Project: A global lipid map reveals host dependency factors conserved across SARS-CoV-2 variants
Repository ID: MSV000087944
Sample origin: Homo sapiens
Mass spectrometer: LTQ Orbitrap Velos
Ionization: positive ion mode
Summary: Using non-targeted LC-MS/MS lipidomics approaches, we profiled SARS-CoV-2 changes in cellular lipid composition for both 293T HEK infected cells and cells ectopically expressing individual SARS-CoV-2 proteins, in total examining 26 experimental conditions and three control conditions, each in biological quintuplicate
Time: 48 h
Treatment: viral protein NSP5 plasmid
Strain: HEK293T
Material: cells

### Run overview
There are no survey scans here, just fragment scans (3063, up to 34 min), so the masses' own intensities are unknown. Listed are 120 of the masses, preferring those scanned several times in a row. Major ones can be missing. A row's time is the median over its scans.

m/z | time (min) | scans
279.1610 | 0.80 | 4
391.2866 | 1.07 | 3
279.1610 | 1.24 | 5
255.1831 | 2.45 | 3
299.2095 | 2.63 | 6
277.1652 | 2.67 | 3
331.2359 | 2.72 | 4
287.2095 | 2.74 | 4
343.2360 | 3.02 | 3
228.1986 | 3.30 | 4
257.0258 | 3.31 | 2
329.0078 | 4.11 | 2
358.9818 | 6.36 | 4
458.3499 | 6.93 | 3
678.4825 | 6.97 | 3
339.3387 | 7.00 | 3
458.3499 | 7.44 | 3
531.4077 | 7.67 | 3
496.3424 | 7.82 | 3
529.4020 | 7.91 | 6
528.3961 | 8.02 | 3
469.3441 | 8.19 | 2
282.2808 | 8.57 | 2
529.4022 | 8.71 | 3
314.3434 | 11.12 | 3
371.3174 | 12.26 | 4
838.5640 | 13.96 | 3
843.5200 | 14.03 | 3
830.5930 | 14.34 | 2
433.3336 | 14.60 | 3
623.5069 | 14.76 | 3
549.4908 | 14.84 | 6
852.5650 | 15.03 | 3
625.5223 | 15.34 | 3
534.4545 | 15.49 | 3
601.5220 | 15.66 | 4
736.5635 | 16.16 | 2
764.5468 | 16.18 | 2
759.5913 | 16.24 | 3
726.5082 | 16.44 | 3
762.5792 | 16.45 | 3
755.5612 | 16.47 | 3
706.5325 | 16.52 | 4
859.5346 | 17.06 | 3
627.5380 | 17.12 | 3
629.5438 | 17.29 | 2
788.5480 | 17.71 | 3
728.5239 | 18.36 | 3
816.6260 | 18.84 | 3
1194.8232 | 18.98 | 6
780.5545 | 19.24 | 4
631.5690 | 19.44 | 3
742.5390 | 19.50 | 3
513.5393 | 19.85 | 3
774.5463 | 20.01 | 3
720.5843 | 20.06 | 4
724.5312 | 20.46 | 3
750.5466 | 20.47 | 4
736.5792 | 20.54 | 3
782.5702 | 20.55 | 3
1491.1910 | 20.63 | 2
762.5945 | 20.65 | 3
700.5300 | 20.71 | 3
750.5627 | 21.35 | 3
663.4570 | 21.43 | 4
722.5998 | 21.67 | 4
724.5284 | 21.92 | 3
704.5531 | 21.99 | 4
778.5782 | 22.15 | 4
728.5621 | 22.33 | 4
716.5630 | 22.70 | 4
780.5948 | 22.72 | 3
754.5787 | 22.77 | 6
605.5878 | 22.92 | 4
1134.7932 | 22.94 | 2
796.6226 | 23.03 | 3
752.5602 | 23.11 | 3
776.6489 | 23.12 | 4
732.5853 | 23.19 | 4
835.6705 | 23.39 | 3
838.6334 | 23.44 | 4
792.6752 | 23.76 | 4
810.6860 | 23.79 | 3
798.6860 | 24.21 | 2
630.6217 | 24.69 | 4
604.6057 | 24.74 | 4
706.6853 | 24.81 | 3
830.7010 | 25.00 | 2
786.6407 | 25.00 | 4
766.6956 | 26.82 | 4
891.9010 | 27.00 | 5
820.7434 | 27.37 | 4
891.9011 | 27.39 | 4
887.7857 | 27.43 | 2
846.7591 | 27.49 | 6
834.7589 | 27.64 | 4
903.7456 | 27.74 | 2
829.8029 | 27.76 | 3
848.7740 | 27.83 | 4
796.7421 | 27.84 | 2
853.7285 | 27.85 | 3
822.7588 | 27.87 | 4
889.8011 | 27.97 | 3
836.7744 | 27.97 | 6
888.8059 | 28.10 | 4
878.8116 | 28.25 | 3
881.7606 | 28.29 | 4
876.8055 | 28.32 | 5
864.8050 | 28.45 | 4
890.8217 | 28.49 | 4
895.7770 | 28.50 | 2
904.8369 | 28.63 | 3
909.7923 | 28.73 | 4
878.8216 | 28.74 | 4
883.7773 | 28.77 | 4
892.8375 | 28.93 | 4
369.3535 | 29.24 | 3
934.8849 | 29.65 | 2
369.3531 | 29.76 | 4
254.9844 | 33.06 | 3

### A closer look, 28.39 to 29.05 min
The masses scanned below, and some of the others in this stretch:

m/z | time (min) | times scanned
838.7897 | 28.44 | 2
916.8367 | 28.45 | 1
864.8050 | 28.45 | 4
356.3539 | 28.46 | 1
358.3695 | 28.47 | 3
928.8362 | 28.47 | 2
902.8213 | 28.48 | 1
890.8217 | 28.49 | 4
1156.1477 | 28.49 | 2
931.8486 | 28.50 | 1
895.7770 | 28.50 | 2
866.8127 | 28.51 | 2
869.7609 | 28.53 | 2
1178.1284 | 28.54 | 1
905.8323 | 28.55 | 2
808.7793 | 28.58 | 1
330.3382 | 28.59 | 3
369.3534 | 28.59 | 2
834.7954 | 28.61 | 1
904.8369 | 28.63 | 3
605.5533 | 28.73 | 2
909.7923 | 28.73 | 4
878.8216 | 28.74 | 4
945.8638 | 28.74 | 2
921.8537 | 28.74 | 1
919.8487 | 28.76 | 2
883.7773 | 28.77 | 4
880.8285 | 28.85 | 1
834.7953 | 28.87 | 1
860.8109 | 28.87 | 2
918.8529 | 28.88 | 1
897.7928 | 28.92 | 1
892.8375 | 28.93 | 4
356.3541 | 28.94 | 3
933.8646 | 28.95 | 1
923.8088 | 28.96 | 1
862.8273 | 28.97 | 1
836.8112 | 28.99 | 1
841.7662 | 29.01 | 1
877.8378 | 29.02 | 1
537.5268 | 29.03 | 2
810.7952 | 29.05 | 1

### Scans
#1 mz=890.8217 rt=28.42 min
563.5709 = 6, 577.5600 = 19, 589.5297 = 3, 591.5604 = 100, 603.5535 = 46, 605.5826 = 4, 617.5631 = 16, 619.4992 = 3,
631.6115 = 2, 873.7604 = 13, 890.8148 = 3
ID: Ion formula probably C56H108NO6+. Estimated probability 0.51.
Fragment ions: 577.5600 C38H73O3+ | 890.8148 C56H108NO6+ (precursor)

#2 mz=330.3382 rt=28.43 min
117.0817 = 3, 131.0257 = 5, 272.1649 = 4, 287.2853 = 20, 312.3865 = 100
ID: Composition C20H44NO2+; not identified further. Much of the strong signal is not assigned to this ion.

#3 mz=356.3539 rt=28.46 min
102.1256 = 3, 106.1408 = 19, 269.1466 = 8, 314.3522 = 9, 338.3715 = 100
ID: Composition C22H46NO2+; not identified further. Much of the strong signal is not assigned to this ion.

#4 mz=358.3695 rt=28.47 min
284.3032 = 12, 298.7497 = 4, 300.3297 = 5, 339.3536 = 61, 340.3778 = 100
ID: Composition C22H48NO2+; not identified further. A better scan would help confirm this. Much of the strong signal is not assigned to this ion.

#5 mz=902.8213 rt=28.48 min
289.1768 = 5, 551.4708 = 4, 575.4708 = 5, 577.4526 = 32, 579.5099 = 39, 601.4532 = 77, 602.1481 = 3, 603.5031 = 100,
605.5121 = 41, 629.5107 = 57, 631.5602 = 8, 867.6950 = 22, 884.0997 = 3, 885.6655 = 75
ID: Ion C57H108NO6+, likely [M+NH4]+ of C57H104O6; structure open. Much of the strong signal is not assigned to this ion.

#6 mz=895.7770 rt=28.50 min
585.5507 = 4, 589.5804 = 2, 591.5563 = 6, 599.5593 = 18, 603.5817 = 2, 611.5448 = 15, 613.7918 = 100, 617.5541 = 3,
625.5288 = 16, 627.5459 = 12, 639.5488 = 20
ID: Composition C56H104NaO6+; not identified further. A better scan would help confirm this.

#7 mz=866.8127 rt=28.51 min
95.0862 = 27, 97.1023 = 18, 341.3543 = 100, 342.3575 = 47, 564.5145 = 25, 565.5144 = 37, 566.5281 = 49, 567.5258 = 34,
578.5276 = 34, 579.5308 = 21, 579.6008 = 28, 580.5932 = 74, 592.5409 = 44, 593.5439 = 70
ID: By mass alone: 97.1023 C7H13+, 95.0862 C7H11+.

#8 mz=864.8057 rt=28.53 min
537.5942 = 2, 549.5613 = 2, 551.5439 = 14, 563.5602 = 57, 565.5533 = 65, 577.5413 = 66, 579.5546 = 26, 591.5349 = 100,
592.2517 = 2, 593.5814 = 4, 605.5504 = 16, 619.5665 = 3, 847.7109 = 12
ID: Composition C54H106NO6+; not identified further. A better scan would help confirm this.

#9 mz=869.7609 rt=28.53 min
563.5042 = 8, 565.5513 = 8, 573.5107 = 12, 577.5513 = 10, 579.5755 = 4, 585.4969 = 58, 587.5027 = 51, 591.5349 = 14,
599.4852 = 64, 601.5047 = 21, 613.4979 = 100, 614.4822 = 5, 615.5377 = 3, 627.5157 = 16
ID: Composition C54H102NaO6+; not identified further. A better scan would help confirm this. Much of the strong signal is not assigned to this ion.

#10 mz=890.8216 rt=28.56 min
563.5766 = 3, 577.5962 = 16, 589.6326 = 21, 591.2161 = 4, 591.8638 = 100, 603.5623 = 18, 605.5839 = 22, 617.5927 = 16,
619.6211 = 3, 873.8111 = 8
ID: Ion formula probably C56H108NO6+. Much of the strong signal is not assigned to this ion.

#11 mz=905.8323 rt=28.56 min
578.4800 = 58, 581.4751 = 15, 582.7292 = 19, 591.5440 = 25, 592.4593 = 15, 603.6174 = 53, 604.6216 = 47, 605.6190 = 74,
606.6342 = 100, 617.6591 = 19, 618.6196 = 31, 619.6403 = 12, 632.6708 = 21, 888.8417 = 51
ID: Ion formula probably C56H109N2O6+. This ion alone may not settle the call.

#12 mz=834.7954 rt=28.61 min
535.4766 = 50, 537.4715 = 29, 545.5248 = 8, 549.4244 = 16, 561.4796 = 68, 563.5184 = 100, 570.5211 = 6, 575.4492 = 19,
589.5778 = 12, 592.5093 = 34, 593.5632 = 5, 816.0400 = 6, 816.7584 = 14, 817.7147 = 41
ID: Ion formula probably C53H104NO5+. Much of the strong signal is not assigned to this ion.

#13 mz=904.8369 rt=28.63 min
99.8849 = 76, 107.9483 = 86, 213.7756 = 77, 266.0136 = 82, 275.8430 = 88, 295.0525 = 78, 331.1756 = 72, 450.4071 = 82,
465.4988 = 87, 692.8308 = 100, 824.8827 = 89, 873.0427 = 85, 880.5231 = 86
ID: Ion formula probably C57H110NO6+.

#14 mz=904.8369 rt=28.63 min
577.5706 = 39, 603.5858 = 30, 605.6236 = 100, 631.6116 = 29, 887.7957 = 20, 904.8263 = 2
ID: Ion formula probably C57H110NO6+.

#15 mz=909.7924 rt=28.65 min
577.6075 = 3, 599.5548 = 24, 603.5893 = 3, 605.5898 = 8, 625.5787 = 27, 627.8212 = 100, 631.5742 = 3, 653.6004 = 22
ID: Composition C57H106NaO6+; not identified further. A better scan would help confirm this.

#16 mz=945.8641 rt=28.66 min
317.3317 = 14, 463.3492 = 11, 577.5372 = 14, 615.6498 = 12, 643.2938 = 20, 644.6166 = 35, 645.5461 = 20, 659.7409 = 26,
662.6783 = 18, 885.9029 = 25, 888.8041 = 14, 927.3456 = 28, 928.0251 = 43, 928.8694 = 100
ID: Ion formula probably C59H113N2O6+. This ion alone may not settle the call.

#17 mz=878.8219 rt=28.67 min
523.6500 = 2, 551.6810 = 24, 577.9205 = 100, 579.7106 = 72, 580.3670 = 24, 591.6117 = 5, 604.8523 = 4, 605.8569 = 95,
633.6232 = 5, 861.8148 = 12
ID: Ion formula probably C55H108NO6+. Much of the strong signal is not assigned to this ion.

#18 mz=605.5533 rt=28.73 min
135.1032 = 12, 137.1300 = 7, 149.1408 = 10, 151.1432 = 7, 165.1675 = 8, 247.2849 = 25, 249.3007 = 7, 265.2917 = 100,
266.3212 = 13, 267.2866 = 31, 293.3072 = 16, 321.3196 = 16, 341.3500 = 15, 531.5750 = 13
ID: Ion formula probably C39H73O4+. Much of the strong signal is not assigned to this ion.

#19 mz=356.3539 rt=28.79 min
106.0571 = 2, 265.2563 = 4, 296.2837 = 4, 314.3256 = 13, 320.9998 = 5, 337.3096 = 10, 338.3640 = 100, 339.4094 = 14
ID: Ion formula probably C22H46NO2+. Much of the strong signal is not assigned to this ion.

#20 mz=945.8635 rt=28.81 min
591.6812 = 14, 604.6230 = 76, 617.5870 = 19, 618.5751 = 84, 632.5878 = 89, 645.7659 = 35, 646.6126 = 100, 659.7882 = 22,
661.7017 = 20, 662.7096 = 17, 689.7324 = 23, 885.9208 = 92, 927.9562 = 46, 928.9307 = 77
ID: Ion formula probably C59H113N2O6+. This ion alone may not settle the call.

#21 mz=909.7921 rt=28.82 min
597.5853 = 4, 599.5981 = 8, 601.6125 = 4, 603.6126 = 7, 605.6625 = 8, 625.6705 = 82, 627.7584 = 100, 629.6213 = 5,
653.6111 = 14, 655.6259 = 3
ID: Composition C57H106NaO6+; not identified further. A better scan would help confirm this.

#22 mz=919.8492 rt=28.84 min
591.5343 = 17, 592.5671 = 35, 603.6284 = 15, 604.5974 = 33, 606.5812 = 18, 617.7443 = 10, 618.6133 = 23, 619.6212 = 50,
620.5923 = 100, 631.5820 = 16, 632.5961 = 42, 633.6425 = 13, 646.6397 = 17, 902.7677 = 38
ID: Ion formula probably C57H111N2O6+. This ion alone may not settle the call.

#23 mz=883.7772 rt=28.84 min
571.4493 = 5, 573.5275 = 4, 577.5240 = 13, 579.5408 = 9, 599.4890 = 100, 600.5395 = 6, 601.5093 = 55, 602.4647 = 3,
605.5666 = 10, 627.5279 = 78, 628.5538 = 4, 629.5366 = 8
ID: Composition C55H104NaO6+; not identified further. A better scan would help confirm this.

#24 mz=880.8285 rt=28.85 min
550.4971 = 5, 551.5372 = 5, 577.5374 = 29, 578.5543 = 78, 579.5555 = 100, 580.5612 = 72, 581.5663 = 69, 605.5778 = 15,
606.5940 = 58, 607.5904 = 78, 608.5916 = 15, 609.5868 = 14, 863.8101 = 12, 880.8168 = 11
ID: Ion formula probably C55H108NO6+. What was isolated is the M+2 isotope of that ion.

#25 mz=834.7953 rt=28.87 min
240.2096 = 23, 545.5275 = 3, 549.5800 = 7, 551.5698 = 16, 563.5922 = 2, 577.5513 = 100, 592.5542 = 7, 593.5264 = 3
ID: Ion formula probably C53H104NO5+.

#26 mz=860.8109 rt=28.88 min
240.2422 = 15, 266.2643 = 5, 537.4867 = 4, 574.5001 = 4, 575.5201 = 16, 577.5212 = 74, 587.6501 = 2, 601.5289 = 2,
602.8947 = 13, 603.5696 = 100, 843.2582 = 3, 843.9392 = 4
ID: Ion formula probably C55H106NO5+.

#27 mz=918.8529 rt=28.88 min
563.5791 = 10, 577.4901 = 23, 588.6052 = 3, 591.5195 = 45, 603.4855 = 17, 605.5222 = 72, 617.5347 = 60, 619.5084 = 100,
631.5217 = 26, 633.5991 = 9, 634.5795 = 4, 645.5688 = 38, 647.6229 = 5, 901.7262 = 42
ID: Ion formula probably C58H112NO6+. Much of the strong signal is not assigned to this ion.

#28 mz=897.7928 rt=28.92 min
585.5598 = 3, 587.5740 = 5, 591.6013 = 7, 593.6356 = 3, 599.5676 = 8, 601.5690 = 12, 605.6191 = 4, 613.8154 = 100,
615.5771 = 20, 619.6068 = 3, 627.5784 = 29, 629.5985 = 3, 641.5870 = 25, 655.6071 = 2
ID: Ion formula probably C56H106NaO6+. This ion alone may not settle the call.

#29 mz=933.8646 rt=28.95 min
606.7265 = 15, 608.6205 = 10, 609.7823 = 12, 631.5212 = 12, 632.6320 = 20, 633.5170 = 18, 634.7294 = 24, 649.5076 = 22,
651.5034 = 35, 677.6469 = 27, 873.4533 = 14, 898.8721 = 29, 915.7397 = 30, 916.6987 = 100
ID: Ion formula probably C58H113N2O6+. This ion alone may not settle the call.

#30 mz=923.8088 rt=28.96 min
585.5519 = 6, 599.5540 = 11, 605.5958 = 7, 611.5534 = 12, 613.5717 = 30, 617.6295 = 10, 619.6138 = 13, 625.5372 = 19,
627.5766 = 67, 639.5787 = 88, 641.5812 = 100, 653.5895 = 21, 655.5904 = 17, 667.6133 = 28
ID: Ion formula probably C58H108NaO6+. This ion alone may not settle the call.

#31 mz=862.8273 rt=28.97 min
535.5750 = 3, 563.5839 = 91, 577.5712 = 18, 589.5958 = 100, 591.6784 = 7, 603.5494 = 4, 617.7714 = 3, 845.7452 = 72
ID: Ion formula probably C55H108NO5+. A better scan would help confirm this.

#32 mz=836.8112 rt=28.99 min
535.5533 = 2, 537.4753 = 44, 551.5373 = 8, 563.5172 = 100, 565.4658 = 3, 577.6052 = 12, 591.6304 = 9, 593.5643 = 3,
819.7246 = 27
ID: Ion formula probably C53H106NO5+. Much of the strong signal is not assigned to this ion.

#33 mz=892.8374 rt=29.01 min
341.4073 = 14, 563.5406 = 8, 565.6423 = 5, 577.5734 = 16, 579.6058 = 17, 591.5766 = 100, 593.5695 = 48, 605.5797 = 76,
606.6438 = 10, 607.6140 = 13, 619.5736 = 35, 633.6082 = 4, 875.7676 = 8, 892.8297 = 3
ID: Composition C56H110NO6+; not identified further. Estimated probability 0.94. Class: Glycerolipids. A better scan would help confirm this.
Fragment ions: 591.5766 C39H75O3+ | 892.8297 C56H110NO6+ (precursor)

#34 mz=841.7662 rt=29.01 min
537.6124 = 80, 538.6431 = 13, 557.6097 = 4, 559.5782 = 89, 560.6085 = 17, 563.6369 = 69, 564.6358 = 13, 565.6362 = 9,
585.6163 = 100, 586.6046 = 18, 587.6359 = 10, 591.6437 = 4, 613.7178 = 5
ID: Ion formula probably C53H102NaO5+. This ion alone may not settle the call.

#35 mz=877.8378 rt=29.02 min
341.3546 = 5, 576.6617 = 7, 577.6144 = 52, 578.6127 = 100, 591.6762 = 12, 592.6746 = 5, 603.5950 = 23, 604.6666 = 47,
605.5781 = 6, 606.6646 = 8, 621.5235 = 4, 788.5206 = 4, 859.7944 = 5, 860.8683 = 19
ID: Ion formula probably C55H109N2O5+. A better scan would help confirm this. Estimated probability 0.76.
Fragment ions: 341.3546 C21H45N2O+

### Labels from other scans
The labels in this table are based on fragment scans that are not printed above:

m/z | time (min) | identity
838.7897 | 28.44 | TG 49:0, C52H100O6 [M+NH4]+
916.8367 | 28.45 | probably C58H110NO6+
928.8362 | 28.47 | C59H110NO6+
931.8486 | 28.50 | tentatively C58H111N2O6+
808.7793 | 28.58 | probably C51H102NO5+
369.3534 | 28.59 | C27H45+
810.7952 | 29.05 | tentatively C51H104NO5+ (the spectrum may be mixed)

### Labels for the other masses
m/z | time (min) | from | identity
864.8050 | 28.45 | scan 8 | probably C54H106NO6+
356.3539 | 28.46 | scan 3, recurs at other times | probably C22H46NO2+ (the spectrum may be mixed) (perhaps background, or a peak's tail)
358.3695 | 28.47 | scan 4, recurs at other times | probably C22H48NO2+ (the spectrum may be mixed) (perhaps background, or a peak's tail)
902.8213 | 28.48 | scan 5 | probably C57H104O6 [M+NH4]+ (the spectrum may be mixed)
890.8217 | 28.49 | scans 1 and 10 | tentatively C56H108NO6+
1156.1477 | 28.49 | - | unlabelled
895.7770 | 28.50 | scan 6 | probably C56H104NaO6+
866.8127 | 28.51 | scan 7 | unlabelled
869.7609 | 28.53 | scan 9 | probably C54H102NaO6+ (the spectrum may be mixed)
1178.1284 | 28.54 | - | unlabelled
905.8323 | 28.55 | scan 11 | tentatively C56H109N2O6+
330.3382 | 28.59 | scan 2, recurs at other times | probably C20H44NO2+ (the spectrum may be mixed) (perhaps background, or a peak's tail)
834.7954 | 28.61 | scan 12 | tentatively C53H104NO5+ (the spectrum may be mixed)
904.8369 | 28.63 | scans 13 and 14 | tentatively C57H110NO6+
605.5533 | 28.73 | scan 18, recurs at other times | tentatively C39H73O4+ (the spectrum may be mixed) (perhaps background, or a peak's tail)
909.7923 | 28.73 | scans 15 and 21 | probably C57H106NaO6+
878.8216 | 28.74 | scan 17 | tentatively C55H108NO6+ (the spectrum may be mixed)
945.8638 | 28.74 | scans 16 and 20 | tentatively C59H113N2O6+
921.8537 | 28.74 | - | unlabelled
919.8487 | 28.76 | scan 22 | tentatively C57H111N2O6+
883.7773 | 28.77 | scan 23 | probably C55H104NaO6+
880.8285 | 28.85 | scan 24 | perhaps an isotope peak of C55H108NO6+
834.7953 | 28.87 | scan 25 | tentatively C53H104NO5+
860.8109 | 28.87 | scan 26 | tentatively C55H106NO5+
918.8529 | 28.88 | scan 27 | tentatively C58H112NO6+ (the spectrum may be mixed)
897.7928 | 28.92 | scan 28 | tentatively C56H106NaO6+
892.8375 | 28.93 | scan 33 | probably C56H110NO6+
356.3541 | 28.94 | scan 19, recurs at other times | tentatively C22H46NO2+ (the spectrum may be mixed) (perhaps background, or a peak's tail)
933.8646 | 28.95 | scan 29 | tentatively C58H113N2O6+
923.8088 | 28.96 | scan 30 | tentatively C58H108NaO6+
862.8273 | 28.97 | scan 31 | tentatively C55H108NO5+
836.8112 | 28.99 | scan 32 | tentatively C53H106NO5+ (the spectrum may be mixed)
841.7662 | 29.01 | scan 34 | tentatively C53H102NaO5+
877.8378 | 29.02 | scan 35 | tentatively C55H109N2O5+
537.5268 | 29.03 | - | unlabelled